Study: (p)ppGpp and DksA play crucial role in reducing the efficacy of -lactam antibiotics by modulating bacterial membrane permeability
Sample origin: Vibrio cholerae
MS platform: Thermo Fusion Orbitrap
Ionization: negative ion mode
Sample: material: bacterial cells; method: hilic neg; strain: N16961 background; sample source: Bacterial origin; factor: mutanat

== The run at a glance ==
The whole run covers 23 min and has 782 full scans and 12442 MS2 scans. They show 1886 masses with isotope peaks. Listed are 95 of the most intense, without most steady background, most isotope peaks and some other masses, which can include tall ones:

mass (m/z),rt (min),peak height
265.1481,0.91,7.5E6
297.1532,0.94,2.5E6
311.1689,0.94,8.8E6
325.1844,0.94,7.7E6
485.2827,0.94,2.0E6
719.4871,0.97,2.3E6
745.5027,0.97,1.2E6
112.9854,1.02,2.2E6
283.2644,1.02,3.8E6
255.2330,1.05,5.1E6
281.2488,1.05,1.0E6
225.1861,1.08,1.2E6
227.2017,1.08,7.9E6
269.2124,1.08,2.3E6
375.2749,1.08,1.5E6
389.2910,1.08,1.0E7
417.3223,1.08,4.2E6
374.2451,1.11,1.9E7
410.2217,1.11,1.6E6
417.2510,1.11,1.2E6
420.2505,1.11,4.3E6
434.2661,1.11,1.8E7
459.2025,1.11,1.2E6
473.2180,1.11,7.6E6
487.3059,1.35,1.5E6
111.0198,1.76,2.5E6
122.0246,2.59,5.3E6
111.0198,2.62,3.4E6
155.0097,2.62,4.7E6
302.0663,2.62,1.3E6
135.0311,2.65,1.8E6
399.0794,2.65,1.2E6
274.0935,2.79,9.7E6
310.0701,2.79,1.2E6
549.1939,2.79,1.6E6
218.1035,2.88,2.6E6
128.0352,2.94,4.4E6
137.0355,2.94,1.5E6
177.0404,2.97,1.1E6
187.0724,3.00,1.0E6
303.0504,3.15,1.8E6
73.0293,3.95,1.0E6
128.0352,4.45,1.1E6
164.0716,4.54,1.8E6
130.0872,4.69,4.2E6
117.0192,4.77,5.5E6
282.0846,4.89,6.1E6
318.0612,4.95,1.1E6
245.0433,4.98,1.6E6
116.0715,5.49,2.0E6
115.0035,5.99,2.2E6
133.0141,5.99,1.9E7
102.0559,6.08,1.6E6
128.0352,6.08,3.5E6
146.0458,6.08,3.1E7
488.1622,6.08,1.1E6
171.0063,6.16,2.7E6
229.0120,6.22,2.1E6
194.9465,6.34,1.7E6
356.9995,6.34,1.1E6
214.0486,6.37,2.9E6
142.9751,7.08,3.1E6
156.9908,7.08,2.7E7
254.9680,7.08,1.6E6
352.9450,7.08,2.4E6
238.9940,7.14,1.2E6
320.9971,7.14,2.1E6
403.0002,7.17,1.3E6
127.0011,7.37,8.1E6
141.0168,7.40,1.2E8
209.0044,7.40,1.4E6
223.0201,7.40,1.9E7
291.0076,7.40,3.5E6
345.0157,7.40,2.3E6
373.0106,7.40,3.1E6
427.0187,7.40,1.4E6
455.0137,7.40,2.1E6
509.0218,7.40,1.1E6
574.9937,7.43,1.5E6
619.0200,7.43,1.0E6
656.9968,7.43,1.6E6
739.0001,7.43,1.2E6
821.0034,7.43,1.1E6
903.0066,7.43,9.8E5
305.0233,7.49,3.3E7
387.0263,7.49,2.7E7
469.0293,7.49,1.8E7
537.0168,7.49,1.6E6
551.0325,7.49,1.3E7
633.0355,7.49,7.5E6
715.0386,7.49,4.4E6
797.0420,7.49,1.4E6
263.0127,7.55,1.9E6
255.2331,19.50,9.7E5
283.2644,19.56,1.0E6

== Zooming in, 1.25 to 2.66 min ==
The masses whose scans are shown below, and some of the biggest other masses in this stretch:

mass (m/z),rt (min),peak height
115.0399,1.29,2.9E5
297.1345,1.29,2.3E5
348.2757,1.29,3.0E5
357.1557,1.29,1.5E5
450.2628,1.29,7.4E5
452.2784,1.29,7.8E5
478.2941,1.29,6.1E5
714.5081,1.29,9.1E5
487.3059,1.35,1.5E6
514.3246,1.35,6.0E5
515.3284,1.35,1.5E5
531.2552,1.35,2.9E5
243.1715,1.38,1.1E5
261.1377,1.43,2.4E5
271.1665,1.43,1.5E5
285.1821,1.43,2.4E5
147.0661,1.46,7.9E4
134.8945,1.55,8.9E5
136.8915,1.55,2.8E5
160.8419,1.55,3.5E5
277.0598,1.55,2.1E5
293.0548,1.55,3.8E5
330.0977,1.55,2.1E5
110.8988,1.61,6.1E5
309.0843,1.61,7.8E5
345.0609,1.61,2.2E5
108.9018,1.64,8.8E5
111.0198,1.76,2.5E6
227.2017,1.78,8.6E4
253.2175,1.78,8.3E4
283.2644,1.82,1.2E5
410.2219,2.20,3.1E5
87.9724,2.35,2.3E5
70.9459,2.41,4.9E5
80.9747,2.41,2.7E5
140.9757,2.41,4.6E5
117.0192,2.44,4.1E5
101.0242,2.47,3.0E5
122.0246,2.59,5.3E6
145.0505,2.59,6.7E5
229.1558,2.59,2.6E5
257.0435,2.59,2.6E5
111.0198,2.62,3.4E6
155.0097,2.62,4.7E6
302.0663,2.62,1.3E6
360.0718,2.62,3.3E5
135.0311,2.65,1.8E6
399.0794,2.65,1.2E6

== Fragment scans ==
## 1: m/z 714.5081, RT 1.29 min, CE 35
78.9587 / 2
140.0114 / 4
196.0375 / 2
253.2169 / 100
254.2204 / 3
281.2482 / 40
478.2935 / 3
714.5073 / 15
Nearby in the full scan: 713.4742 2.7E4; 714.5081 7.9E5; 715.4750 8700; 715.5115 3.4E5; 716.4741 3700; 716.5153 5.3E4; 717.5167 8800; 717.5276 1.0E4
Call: Fragments are those of a phosphatidylethanolamine. Mass fits PE 16:1_18:1, C39H74NO8P, as [M-H]-.
Assigned peaks:
  m/z 253.2169 C16H29O2-
  m/z 281.2482 C18H33O2-
  m/z 714.5073 precursor

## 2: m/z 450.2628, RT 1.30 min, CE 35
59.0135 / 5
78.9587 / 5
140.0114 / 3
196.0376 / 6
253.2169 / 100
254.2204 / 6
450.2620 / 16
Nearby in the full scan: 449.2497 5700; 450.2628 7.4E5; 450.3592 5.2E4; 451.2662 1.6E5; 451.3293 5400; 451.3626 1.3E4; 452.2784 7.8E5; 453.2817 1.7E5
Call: [M-H]- of LPE 16:1, C21H42NO7P (rule-based lipid annotation).
Assigned peaks:
  m/z 59.0135 C2H3O2-
  m/z 78.9587 O3P-
  m/z 196.0376 C5H11NO5P-
  m/z 253.2169 C16H29O2-
  m/z 450.2620 precursor

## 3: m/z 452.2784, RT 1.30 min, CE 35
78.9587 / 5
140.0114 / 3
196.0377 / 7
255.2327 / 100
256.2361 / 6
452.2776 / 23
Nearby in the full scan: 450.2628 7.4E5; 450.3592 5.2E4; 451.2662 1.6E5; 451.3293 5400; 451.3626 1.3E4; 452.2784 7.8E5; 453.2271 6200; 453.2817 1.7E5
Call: Lipid: LPE 16:0 (C21H44NO7P, [M-H]-). The spectrum gives chain length, not branching or attachment site.
Assigned peaks:
  m/z 78.9587 O3P-
  m/z 196.0377 C5H11NO5P-
  m/z 255.2327 C16H31O2-
  m/z 452.2776 precursor

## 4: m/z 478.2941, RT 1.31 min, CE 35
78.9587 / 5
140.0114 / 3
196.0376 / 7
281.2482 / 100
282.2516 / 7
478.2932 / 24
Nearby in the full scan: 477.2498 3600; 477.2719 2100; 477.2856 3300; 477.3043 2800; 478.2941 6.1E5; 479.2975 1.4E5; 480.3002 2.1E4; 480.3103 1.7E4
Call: Level 3: LPE 18:1 | C23H46NO7P | [M-H]-.
Assigned peaks:
  m/z 78.9587 O3P-
  m/z 196.0376 C5H11NO5P-
  m/z 281.2482 C18H33O2-
  m/z 478.2932 precursor

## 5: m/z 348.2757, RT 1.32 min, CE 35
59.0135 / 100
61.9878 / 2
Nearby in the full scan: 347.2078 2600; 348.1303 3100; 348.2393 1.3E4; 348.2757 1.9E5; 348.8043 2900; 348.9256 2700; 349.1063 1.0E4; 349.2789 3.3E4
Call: Best ion formula, uncertain: C18H38NO5-.
Structure candidates for C18H39NO5 [M-H]-, most likely first:
  6-(dodecylamino)hexane-1,2,3,4,5-pentol, CCCCCCCCCCCCNCC(O)C(O)C(O)C(O)CO (16%)
  6-(dihexylamino)hexane-1,2,3,4,5-pentol, CCCCCCN(CCCCCC)CC(O)C(O)C(O)C(O)CO (4%)
  CCCCCCCCCCCCNC(O)CC(O)C(O)C(O)CO (3%)
  none of these (77%)
Assigned peaks:
  m/z 59.0135 C2H3O2-

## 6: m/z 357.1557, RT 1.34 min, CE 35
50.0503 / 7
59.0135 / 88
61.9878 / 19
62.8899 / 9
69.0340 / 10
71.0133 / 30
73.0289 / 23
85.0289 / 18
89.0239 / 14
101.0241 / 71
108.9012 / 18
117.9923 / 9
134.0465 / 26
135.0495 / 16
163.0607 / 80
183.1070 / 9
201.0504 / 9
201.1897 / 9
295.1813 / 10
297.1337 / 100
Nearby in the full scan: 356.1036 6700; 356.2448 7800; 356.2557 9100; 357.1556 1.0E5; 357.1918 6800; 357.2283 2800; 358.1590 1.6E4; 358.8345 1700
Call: The ion is C17H25O8-.
Assigned peaks:
  m/z 59.0135 C2H3O2-
  m/z 69.0340 C4H5O-
  m/z 71.0133 C3H3O2-
  m/z 73.0289 C3H5O2-
  m/z 85.0289 C4H5O2-
  m/z 89.0239 C3H5O3-
  m/z 101.0241 C4H5O3-
  m/z 163.0607 C6H11O5-
  m/z 297.1337 C15H21O6- loss of C2H4O2

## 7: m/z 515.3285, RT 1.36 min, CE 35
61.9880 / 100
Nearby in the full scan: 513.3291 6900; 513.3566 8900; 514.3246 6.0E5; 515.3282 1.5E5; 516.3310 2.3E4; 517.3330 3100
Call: Tentative formulas, best first: C33H43N2O3-, score 0.39.

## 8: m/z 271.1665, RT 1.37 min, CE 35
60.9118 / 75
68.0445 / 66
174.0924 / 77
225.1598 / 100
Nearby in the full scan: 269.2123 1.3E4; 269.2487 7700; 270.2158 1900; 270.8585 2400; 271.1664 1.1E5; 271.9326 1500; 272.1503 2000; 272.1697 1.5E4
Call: The ion is C13H23N2O4-.
Assigned peaks:
  m/z 174.0924 C11H12NO-
  m/z 225.1598 C12H21N2O2- loss of CH2O2

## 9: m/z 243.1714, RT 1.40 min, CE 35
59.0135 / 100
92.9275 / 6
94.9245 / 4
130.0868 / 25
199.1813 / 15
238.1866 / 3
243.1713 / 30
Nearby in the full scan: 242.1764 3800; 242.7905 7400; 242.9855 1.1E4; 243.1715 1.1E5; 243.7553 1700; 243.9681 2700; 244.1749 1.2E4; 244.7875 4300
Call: C12H23N2O3-; most likely C12H24N2O3 as [M-H]-. No structure assigned.
Assigned peaks:
  m/z 59.0135 C2H3O2-
  m/z 130.0868 C6H12NO2-
  m/z 199.1813 C11H23N2O- loss of CO2
  m/z 243.1713 precursor

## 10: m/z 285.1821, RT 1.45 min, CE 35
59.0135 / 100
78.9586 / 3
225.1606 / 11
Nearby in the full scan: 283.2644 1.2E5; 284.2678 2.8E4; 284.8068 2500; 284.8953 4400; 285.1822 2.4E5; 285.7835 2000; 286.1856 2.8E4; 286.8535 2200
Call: Best ion formula, uncertain: C14H25N2O4-.
Assigned peaks:
  m/z 59.0135 C2H3O2-
  m/z 225.1606 C12H21N2O2- loss of C2H4O2

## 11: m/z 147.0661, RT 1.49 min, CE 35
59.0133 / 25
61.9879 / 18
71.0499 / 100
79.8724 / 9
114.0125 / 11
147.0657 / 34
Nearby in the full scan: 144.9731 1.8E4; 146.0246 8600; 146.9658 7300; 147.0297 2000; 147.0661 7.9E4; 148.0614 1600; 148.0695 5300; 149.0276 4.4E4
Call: The ion is C6H11O4-.
Assigned peaks:
  m/z 59.0133 C2H3O2- loss of C4H8O2
  m/z 71.0499 C4H7O- loss of C2H4O3
  m/z 147.0657 precursor

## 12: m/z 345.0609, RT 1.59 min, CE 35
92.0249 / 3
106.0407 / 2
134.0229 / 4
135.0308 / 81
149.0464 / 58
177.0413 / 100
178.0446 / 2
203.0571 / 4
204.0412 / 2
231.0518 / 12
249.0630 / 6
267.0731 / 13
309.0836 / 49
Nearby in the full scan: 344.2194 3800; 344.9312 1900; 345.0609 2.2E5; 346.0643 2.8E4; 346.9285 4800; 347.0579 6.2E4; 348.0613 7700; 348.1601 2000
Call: C12H14ClN4O6-; most likely C12H14N4O6 as [M+Cl]-. No structure assigned.
Structure candidates for C12H14N4O6 [M+Cl]-, most likely first:
  CC(=O)OCC1OC(n2cnc3c(=O)[nH]cnc32)C(O)C1O (10%)
  none of these (90%)
Assigned peaks:
  m/z 135.0308 C5H3N4O-
  m/z 149.0464 C6H5N4O-
  m/z 177.0413 C7H5N4O2-
  m/z 231.0518 C10H7N4O3-
  m/z 249.0630 C9H14ClN2O4- loss of C3N2O2
  m/z 267.0731 C10H11N4O5- loss of C2H3ClO
  m/z 309.0836 C12H13N4O6- loss of HCl

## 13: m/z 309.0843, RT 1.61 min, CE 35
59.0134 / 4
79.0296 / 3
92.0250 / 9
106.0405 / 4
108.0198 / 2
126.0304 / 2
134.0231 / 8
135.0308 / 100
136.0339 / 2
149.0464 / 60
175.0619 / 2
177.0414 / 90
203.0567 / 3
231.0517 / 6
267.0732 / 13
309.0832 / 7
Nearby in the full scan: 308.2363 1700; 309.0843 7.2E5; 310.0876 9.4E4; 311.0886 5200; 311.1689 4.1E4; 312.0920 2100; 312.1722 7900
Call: Appears at about the same time as scan 12, and together they fit one molecule, C12H14N4O6, as [M+Cl]- there and [M-H]- here. The ion is then C12H13N4O6-.
Assigned peaks:
  m/z 92.0250 C4H2N3-
  m/z 106.0405 C5H4N3-
  m/z 135.0308 C5H3N4O-
  m/z 149.0464 C6H5N4O-
  m/z 177.0414 C7H5N4O2-
  m/z 231.0517 C10H7N4O3- loss of C2H6O3
  m/z 267.0732 C10H11N4O5- loss of C2H2O
  m/z 309.0832 precursor

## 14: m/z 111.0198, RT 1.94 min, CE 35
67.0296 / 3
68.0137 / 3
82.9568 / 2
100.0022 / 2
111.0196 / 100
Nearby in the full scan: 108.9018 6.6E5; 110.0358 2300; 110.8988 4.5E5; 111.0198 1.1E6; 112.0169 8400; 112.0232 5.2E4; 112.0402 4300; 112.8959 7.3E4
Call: C4H3N2O2-; most likely C4H4N2O2 as [M-H]-. No structure assigned.
Structure candidates for C4H4N2O2 [M-H]-, most likely first:
  Uracil, O=c1cc[nH]c(=O)[nH]1 (32%)
  6H-1,2,6-oxadiazepin-7-one, O=C1NC=CC=NO1 (4%)
  4-hydroxy-1H-pyrimidin-6-one, O=c1cc(O)nc[nH]1 (4%)
  none of these (60%)
Assigned peaks:
  m/z 67.0296 C3H3N2- loss of CO2
  m/z 68.0137 C3H2NO- loss of HNCO
  m/z 111.0196 precursor

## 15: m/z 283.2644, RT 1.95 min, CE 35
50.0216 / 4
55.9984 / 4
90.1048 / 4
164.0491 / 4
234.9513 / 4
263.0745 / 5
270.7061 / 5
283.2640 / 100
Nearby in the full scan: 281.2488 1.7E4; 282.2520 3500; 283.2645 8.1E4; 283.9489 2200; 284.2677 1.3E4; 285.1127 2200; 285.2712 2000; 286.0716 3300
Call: Best ion formula, uncertain: C18H35O2-.

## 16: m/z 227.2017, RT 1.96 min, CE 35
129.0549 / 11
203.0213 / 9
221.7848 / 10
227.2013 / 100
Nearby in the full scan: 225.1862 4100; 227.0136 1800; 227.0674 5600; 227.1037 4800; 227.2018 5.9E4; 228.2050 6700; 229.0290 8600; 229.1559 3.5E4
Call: Best ion formula, uncertain: C14H27O2-.

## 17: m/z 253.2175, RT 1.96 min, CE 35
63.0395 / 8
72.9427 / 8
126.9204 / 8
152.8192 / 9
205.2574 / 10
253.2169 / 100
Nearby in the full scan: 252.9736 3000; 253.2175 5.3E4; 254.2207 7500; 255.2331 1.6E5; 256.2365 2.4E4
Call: Best ion formula, uncertain: C16H29O2-.

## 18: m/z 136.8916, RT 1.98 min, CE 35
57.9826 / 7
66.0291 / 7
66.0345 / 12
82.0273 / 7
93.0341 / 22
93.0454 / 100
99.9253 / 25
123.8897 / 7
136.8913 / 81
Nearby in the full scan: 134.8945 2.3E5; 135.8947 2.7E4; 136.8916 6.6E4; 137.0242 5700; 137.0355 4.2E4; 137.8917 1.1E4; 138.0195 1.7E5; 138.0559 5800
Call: Not annotated.

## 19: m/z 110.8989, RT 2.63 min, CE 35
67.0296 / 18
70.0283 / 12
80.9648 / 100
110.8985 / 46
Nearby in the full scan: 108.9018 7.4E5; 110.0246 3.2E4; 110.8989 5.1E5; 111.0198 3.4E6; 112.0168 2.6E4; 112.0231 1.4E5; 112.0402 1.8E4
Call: Likely inorganic or metal-containing ion. This scan alone may not settle the call. The spectrum may be mixed.

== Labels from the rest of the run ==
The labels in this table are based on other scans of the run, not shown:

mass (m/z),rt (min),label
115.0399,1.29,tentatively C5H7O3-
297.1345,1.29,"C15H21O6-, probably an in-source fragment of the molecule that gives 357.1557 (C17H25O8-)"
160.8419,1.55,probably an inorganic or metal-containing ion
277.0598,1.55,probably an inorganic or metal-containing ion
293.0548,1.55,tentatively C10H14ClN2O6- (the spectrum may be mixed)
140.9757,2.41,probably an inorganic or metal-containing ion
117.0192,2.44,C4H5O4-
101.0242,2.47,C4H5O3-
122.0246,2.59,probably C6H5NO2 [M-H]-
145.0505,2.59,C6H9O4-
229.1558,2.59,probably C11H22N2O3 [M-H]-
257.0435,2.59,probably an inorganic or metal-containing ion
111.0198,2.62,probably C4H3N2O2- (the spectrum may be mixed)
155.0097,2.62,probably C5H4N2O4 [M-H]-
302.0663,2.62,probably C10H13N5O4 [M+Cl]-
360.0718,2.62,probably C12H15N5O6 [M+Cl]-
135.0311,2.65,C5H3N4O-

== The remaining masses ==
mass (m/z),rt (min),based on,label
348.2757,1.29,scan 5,tentatively C18H38NO5-
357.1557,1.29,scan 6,C17H25O8-
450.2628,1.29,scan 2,"LPE 16:1, C21H42NO7P [M-H]-"
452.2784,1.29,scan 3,"LPE 16:0, C21H44NO7P [M-H]-"
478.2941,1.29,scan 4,"LPE 18:1, C23H46NO7P [M-H]-"
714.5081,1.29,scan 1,"PE 16:1_18:1, C39H74NO8P [M-H]-"
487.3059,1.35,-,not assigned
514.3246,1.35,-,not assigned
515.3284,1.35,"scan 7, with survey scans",probably an isotope peak of 514.3246
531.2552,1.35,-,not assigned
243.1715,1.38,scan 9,probably C12H24N2O3 [M-H]-
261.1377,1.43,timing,probably [M+Cl]- of the molecule that gives 285.1821 (tentatively C12H22N2O2)
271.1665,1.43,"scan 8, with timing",probably [M+HCOO]- of the molecule that gives 285.1821 (tentatively C12H22N2O2)
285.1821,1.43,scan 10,"tentatively C14H25N2O4-, which with 271.1665 and 261.1377 fits [M+CH3COO]- of C12H22N2O2"
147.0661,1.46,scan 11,C6H11O4-
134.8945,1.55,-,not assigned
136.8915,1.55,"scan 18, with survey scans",probably an isotope peak of 134.8945
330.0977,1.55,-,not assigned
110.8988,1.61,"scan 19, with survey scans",probably an isotope peak of 108.9018
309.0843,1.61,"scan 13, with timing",probably [M-H]- of the molecule that gives 345.0609 (C12H14N4O6)
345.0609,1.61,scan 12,probably C12H14N4O6 [M+Cl]-
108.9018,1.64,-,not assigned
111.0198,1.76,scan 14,probably C4H4N2O2 [M-H]-
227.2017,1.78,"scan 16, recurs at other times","tentatively C14H27O2- (perhaps background, or a peak's tail)"
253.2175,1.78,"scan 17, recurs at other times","tentatively C16H29O2- (perhaps background, or a peak's tail)"
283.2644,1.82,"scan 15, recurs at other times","tentatively C18H35O2- (perhaps background, or a peak's tail)"
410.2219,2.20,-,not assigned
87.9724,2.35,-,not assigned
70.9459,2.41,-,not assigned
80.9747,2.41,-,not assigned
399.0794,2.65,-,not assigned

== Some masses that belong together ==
- At 1.43 min, 3 masses probably come from one molecule, C12H22N2O2: 285.1821 [M+CH3COO]-, 271.1665 [M+HCOO]- and 261.1377 [M+Cl]-.
- At 1.61 min, 2 masses probably come from one molecule, C12H14N4O6: 345.0609 [M+Cl]- and 309.0843 [M-H]-.